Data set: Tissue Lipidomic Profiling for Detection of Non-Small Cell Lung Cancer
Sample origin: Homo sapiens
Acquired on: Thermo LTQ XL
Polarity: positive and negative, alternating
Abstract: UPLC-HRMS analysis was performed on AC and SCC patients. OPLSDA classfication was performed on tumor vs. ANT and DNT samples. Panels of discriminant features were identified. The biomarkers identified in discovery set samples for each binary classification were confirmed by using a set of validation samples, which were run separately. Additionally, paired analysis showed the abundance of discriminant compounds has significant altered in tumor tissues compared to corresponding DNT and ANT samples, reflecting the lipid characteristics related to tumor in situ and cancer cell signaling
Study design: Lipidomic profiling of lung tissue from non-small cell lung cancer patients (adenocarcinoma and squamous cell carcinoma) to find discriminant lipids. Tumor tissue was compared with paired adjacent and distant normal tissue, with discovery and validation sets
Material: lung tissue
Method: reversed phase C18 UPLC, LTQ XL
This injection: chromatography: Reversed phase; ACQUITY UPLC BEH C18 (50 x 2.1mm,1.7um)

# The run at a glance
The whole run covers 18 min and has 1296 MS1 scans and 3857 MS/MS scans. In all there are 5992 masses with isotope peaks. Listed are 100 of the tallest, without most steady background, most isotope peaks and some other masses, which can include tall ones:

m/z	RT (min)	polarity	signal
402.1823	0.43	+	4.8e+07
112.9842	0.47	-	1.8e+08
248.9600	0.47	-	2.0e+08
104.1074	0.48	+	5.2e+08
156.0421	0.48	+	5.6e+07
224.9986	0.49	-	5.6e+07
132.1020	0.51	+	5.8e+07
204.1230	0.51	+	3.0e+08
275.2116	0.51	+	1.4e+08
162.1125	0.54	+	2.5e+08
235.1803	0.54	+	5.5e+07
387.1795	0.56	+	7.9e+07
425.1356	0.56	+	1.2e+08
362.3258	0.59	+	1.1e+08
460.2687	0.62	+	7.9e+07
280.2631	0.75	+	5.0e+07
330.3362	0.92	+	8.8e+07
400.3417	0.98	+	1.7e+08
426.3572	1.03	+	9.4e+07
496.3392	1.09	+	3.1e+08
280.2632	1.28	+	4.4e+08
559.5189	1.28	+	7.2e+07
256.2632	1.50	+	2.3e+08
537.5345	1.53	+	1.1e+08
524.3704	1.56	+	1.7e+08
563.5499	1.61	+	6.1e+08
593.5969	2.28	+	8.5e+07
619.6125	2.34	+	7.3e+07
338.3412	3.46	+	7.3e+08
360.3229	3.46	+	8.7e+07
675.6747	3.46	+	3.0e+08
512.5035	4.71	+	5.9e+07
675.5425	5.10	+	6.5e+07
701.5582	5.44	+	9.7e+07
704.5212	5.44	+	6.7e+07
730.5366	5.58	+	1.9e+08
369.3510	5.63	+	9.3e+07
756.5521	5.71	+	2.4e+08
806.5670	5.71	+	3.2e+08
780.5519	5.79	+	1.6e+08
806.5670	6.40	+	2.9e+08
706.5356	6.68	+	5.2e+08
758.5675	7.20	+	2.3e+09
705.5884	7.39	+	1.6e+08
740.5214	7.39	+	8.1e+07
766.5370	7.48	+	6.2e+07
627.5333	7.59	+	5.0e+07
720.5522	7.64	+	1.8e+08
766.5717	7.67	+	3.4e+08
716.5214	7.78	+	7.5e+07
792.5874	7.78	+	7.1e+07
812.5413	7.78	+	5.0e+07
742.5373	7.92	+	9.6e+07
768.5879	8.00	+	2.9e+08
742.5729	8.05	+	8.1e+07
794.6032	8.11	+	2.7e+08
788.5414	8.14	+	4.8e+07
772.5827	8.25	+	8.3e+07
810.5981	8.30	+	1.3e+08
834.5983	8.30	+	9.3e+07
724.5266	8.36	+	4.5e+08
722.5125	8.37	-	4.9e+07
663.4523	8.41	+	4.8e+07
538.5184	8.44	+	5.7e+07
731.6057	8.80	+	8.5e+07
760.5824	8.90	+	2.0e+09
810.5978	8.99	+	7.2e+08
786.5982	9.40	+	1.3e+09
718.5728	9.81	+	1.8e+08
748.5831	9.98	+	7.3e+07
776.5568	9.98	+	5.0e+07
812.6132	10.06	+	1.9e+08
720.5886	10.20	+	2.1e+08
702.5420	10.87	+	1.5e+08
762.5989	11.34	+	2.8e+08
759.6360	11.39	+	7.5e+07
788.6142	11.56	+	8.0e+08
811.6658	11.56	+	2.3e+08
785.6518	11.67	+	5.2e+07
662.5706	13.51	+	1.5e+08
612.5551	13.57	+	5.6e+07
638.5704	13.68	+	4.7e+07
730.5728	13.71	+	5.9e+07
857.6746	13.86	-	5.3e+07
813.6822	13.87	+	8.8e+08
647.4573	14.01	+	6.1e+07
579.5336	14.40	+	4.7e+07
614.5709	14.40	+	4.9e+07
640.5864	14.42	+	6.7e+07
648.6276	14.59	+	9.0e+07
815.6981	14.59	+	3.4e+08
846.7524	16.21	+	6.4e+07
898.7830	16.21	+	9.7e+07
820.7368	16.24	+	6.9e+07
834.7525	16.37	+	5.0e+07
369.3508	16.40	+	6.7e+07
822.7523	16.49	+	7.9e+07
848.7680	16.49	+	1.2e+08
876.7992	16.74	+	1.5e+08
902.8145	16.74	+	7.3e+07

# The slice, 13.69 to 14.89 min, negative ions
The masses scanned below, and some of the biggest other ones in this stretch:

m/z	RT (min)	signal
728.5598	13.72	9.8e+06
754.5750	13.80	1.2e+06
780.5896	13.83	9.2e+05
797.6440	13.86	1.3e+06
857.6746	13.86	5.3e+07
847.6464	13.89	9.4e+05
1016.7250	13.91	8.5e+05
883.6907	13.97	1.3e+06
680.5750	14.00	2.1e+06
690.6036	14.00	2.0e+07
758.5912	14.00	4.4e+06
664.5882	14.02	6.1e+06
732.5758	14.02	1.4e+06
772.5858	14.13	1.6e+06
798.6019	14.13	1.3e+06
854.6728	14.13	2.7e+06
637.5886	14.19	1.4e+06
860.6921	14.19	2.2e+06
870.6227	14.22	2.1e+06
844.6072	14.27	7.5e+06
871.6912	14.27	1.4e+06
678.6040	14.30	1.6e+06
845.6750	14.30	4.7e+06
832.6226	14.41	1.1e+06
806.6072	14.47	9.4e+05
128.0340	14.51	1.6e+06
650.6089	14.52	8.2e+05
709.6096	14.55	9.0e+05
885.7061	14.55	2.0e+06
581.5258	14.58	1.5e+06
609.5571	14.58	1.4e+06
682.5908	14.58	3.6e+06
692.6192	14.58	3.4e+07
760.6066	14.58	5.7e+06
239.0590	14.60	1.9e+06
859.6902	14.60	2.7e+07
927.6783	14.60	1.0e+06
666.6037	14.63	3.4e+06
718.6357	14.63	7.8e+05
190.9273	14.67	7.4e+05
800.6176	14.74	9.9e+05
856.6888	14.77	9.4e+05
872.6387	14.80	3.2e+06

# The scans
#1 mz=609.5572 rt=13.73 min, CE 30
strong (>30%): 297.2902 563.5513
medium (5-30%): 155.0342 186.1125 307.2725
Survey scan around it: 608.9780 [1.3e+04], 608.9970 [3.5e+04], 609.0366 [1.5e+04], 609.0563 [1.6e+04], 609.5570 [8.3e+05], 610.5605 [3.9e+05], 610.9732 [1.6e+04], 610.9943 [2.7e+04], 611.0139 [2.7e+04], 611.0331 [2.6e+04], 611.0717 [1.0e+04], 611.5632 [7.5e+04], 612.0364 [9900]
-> Composition C37H73N2O4-; not identified further. Class: Fatty Acyls.
Peak assignments:
155.0342 C7H7O4-
186.1125 C9H16NO3-
297.2902 C18H37N2O-
563.5513 C36H71N2O2- (CH2O2 lost)

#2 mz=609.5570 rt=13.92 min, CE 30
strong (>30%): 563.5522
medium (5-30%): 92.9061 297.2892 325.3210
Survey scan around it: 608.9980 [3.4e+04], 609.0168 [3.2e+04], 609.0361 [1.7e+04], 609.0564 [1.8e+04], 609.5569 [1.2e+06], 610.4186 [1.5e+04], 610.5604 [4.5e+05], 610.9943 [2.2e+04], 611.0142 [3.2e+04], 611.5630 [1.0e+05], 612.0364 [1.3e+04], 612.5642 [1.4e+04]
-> Composition C37H73N2O4-; not identified further. Class: Fatty Acyls.
Peak assignments:
325.3210 C20H41N2O-
563.5522 C36H71N2O2- (CH2O2 lost)

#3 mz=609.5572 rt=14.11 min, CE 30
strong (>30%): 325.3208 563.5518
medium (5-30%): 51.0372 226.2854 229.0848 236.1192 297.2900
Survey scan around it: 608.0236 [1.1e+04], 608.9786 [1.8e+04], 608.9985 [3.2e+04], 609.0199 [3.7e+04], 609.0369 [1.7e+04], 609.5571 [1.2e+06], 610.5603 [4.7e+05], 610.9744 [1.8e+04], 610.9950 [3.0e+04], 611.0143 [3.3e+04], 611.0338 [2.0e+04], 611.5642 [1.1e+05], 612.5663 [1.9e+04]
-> Composition C37H73N2O4-; not identified further. Class: Fatty Acyls.
Peak assignments:
297.2900 C18H37N2O-
325.3208 C20H41N2O-
563.5518 C36H71N2O2- (CH2O2 lost)

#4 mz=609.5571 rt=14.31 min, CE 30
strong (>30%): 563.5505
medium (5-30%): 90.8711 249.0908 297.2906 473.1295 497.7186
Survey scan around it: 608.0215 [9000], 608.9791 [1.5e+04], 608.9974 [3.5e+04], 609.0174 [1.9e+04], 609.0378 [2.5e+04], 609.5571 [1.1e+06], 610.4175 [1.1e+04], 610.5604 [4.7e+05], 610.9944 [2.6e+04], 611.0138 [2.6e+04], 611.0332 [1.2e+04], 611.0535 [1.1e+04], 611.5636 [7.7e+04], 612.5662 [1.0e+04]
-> Composition C37H73N2O4-; not identified further. Class: Fatty Acyls.
Peak assignments:
297.2906 C18H37N2O-
563.5505 C36H71N2O2- (CH2O2 lost)

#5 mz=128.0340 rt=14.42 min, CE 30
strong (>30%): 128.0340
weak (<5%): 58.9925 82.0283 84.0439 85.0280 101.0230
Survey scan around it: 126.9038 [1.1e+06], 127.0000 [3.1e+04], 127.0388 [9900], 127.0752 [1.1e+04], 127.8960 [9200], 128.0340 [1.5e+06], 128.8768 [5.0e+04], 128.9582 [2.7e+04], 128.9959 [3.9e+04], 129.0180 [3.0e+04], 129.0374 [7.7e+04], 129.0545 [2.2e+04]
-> Mass differences fit HCN to 101.0230, HNCO to 85.0280, CO2 to 84.0439, CH2O2 to 82.0283.

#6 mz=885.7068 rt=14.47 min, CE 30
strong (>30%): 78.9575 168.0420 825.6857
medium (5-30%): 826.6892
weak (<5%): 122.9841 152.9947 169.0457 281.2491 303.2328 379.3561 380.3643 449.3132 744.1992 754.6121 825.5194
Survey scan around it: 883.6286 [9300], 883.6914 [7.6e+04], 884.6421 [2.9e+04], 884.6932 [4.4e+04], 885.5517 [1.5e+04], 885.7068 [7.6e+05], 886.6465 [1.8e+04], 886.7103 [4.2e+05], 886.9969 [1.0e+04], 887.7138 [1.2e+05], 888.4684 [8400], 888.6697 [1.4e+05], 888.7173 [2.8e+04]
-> SM 44:2;O2, C49H97N2O6P, [M+HCOO]-; sphingomyelin by its class-specific fragments. Only the total of carbons and double bonds is known.
Peak assignments:
168.0420 C4H11NO4P-
825.6857 C48H94N2O6P- (C2H4O2 lost)

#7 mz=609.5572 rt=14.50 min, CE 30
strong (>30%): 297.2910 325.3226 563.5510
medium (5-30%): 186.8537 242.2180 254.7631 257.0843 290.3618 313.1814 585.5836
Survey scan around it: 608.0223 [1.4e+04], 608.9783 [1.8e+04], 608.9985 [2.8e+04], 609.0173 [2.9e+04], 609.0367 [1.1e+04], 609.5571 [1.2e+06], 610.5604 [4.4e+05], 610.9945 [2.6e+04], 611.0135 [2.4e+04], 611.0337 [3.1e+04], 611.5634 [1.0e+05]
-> Composition C37H73N2O4-; not identified further. Class: Fatty Acyls.
Peak assignments:
297.2910 C18H37N2O-
325.3226 C20H41N2O-
563.5510 C36H71N2O2- (CH2O2 lost)

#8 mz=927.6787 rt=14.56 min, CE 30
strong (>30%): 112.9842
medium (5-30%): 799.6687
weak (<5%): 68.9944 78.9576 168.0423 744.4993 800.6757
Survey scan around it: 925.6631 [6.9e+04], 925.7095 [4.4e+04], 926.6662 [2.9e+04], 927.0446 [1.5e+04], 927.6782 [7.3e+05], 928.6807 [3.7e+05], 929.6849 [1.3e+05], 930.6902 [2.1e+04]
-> Composition C49H97N2NaO10P-; not identified further. Another ion of the same compound would help confirm this.

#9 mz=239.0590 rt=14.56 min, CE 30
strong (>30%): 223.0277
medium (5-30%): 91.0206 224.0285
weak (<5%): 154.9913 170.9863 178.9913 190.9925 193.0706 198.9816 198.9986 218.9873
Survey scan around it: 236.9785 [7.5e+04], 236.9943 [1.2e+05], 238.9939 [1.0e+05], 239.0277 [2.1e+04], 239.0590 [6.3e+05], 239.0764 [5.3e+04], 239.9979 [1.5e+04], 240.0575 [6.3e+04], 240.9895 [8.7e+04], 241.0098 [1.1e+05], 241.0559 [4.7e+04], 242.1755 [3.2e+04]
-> Candidate ion formulas, none certain: C11H12ClN2O2-, score 0.14.

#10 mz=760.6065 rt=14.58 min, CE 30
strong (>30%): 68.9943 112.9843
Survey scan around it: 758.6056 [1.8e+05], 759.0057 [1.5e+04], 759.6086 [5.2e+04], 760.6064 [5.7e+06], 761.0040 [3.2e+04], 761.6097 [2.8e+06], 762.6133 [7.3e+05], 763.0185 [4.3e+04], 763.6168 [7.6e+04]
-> Composition C44H83NNaO7-; not identified further. Another ion of the same compound would help confirm this.

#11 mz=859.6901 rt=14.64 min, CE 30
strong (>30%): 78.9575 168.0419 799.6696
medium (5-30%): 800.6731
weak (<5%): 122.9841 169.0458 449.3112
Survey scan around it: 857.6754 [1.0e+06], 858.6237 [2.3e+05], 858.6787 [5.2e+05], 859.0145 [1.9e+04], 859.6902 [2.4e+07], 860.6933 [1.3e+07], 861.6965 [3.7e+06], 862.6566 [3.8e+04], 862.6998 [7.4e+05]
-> Level 3: SM 42:1;O2 | C47H95N2O6P | [M+HCOO]-.
Peak assignments:
168.0419 C4H11NO4P-
799.6696 C46H92N2O6P- (C2H4O2 lost)

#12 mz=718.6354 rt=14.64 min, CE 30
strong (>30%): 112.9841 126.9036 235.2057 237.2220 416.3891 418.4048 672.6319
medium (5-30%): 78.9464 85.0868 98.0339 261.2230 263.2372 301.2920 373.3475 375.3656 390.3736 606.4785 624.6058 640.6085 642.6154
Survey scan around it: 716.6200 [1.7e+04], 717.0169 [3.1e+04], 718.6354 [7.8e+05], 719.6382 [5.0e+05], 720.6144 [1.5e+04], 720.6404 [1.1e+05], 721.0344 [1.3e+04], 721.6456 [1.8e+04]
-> Best ion formula, uncertain: C45H84NO5-.
Peak assignments:
235.2057 C16H27O-
237.2220 C16H29O-
261.2230 C18H29O-
263.2372 C18H31O-
373.3475 C26H45O-
390.3736 C26H48NO-
416.3891 C28H50NO-
418.4048 C28H52NO-
672.6319 C44H82NO3- (CH2O2 lost)

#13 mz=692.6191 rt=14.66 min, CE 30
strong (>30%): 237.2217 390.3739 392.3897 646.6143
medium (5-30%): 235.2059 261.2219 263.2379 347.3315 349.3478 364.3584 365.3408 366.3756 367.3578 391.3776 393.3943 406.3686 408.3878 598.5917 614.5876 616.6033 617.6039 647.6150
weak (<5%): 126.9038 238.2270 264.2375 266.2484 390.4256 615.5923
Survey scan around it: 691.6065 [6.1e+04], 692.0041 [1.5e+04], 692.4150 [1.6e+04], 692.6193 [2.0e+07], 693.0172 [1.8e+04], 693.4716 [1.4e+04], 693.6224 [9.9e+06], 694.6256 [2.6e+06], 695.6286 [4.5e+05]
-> Composition C43H82NO5-; not identified further. Class: Sphingolipids.
Peak assignments:
235.2059 C16H27O-
237.2217 C16H29O-
261.2219 C18H29O-
263.2379 C18H31O-
266.2484 C17H32NO-
347.3315 C24H43O-
349.3478 C24H45O-
364.3584 C24H46NO-
365.3408 C24H45O2-
367.3578 C24H47O2-
390.3739 C26H48NO-
392.3897 C26H50NO-
406.3686 C26H48NO2-
598.5917 C41H76NO- (C2H6O4 lost)
614.5876 C41H76NO2- (C2H6O3 lost)
616.6033 C41H78NO2- (C2H4O3 lost)
646.6143 C42H80NO3- (CH2O2 lost)

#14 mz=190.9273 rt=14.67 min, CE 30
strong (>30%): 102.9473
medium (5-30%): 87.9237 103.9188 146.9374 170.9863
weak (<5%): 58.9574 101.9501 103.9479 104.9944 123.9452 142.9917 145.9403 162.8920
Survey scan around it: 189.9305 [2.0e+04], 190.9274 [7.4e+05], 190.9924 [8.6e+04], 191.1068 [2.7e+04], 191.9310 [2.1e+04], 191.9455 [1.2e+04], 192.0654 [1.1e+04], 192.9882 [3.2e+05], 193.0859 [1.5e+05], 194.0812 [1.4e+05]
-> Likely inorganic or metal-containing ion.

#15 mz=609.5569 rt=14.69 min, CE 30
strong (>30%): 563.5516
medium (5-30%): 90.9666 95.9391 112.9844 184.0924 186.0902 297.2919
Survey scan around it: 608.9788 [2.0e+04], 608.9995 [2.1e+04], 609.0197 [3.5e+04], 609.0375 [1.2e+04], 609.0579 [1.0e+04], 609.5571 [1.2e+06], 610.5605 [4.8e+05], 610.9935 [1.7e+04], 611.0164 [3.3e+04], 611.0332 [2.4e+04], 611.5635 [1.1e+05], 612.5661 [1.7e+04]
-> Best ion formula, uncertain: C37H73N2O4-. Class: Fatty Acyls.
Peak assignments:
297.2919 C18H37N2O-
563.5516 C36H71N2O2- (CH2O2 lost)

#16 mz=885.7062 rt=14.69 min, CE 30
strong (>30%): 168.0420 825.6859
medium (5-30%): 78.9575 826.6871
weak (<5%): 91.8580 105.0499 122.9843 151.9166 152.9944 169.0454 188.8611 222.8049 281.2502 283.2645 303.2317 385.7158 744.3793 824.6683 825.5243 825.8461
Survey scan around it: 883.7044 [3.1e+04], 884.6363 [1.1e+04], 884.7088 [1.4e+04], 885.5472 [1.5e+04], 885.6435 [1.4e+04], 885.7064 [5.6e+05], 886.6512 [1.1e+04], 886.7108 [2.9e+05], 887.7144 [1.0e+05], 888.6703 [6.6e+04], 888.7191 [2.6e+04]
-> Level 3: SM 44:2;O2 | C49H97N2O6P | [M+HCOO]-.
Peak assignments:
168.0420 C4H11NO4P-
825.6859 C48H94N2O6P- (C2H4O2 lost)

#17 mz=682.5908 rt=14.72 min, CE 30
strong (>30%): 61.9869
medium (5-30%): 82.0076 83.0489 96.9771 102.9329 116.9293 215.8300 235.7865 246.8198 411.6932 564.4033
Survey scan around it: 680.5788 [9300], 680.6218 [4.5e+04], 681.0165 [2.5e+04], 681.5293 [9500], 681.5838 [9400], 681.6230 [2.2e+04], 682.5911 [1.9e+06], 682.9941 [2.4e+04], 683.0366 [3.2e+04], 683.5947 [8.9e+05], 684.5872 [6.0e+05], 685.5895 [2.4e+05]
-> Elutes with scan 13, and the two masses fit one molecule, C42H81NO3, as [M+HCOO]- there and [M+Cl]- here. From this scan alone: Likely inorganic or metal-containing ion.

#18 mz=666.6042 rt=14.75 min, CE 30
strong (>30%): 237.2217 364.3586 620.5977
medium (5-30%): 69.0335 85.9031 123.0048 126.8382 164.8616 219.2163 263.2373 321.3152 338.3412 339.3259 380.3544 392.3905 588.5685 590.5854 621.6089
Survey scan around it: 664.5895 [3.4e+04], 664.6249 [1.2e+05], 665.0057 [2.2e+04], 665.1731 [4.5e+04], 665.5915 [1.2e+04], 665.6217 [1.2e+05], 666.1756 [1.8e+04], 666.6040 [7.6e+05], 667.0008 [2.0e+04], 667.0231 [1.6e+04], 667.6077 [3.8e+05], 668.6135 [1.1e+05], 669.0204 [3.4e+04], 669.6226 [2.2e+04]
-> Composition C41H80NO5-; not identified further. Class: Sphingolipids.
Peak assignments:
237.2217 C16H29O-
263.2373 C18H31O-
321.3152 C22H41O-
338.3412 C22H44NO-
339.3259 C22H43O2-
364.3586 C24H46NO-
380.3544 C24H46NO2-
392.3905 C26H50NO-
590.5854 C39H76NO2- (C2H4O3 lost)
620.5977 C40H78NO3- (CH2O2 lost)

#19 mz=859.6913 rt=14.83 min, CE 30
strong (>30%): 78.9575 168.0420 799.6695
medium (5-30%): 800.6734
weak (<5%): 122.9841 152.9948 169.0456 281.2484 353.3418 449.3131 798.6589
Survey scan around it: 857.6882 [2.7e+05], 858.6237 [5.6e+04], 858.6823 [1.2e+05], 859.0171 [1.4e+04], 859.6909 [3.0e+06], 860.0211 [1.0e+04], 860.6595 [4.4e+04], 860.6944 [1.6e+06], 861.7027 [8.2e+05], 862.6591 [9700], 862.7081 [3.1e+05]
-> SM 42:1;O2, C47H95N2O6P, [M+HCOO]-; sphingomyelin by its class-specific fragments.
Peak assignments:
168.0420 C4H11NO4P-
799.6695 C46H92N2O6P- (C2H4O2 lost)

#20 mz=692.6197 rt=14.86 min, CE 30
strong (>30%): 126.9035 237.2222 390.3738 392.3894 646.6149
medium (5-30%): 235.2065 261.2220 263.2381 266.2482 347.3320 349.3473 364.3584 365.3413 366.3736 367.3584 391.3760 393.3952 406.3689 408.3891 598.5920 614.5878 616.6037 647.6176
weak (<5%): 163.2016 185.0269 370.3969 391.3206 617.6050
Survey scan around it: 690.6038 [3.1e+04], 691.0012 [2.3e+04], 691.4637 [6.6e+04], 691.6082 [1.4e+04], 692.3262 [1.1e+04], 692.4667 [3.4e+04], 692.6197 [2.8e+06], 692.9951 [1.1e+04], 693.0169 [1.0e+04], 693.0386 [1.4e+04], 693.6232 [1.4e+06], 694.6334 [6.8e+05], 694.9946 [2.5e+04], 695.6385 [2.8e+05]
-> Composition C43H82NO5-; not identified further. Class: Sphingolipids.
Peak assignments:
235.2065 C16H27O-
237.2222 C16H29O-
261.2220 C18H29O-
263.2381 C18H31O-
266.2482 C17H32NO-
347.3320 C24H43O-
349.3473 C24H45O-
364.3584 C24H46NO-
365.3413 C24H45O2-
366.3736 C24H48NO-
367.3584 C24H47O2-
390.3738 C26H48NO-
392.3894 C26H50NO-
406.3689 C26H48NO2-
598.5920 C41H76NO- (C2H6O4 lost)
614.5878 C41H76NO2- (C2H6O3 lost)
616.6037 C41H78NO2- (C2H4O3 lost)
646.6149 C42H80NO3- (CH2O2 lost)

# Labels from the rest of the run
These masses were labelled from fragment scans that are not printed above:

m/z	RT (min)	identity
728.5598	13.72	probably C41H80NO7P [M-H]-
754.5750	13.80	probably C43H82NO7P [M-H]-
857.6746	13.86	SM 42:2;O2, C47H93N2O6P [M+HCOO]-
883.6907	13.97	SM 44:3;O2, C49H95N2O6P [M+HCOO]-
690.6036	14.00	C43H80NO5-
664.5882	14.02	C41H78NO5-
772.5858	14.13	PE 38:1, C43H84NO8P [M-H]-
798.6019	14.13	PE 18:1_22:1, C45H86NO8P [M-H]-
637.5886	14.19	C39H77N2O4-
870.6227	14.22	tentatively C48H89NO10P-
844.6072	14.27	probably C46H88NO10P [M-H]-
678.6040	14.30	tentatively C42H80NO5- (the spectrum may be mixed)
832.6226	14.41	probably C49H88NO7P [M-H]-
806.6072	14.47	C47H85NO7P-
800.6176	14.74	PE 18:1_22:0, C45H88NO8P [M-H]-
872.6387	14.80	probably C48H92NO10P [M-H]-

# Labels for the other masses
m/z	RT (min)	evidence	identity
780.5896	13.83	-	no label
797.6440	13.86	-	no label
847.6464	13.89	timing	probably [M+Cl]- of the molecule that gives 857.6746 (SM 42:2;O2)
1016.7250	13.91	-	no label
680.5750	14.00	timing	probably [M+Cl]- of the molecule that gives 690.6036 (C42H79NO3)
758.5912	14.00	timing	probably [M+HCOO+HCOONa]- of the molecule that gives 690.6036 (C42H79NO3)
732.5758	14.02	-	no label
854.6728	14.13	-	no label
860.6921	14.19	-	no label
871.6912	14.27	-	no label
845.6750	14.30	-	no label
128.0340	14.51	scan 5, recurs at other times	no label (perhaps background, or a peak's tail)
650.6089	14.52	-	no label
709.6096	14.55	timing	probably [M+NO3]- of the molecule that gives 692.6192 (C42H81NO3)
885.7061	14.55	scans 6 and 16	SM 44:2;O2, C49H97N2O6P [M+HCOO]-
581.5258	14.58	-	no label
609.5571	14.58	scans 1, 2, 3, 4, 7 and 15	C37H73N2O4-
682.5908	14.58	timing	probably [M+Cl]- of the molecule that gives 692.6192 (C42H81NO3)
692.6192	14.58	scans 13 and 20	C43H82NO5-, which with 682.5908, 709.6096 and 760.6066 fits [M+HCOO]- of C42H81NO3
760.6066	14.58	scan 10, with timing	probably [M+HCOO+HCOONa]- of the molecule that gives 692.6192 (C42H81NO3)
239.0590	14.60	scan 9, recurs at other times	no label (perhaps background, or a peak's tail)
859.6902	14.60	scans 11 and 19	SM 42:1;O2, C47H95N2O6P [M+HCOO]-
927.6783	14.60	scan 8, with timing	probably [M+HCOO+HCOONa]- of the molecule that gives 859.6902 (SM 42:1;O2)
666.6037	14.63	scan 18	C41H80NO5-
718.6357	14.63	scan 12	tentatively C45H84NO5-
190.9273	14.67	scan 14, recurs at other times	probably an inorganic or metal-containing ion (perhaps background, or a peak's tail)
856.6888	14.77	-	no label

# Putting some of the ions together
- At 13.86 min, 2 masses probably come from one molecule, SM 42:2;O2 (C47H93N2O6P): 857.6746 [M+HCOO]- and 847.6464 [M+Cl]-.
- At 14.00 min, 3 masses probably come from one molecule, C42H79NO3: 690.6036 [M+HCOO]-, 680.5750 [M+Cl]- and 758.5912 [M+HCOO+HCOONa]-.
- At 14.58 min, 4 masses probably come from one molecule, C42H81NO3: 692.6192 [M+HCOO]-, 682.5908 [M+Cl]-, 709.6096 [M+NO3]- and 760.6066 [M+HCOO+HCOONa]-.
- At 14.60 min, 2 masses probably come from one molecule, SM 42:1;O2 (C47H95N2O6P): 859.6902 [M+HCOO]- and 927.6783 [M+HCOO+HCOONa]-.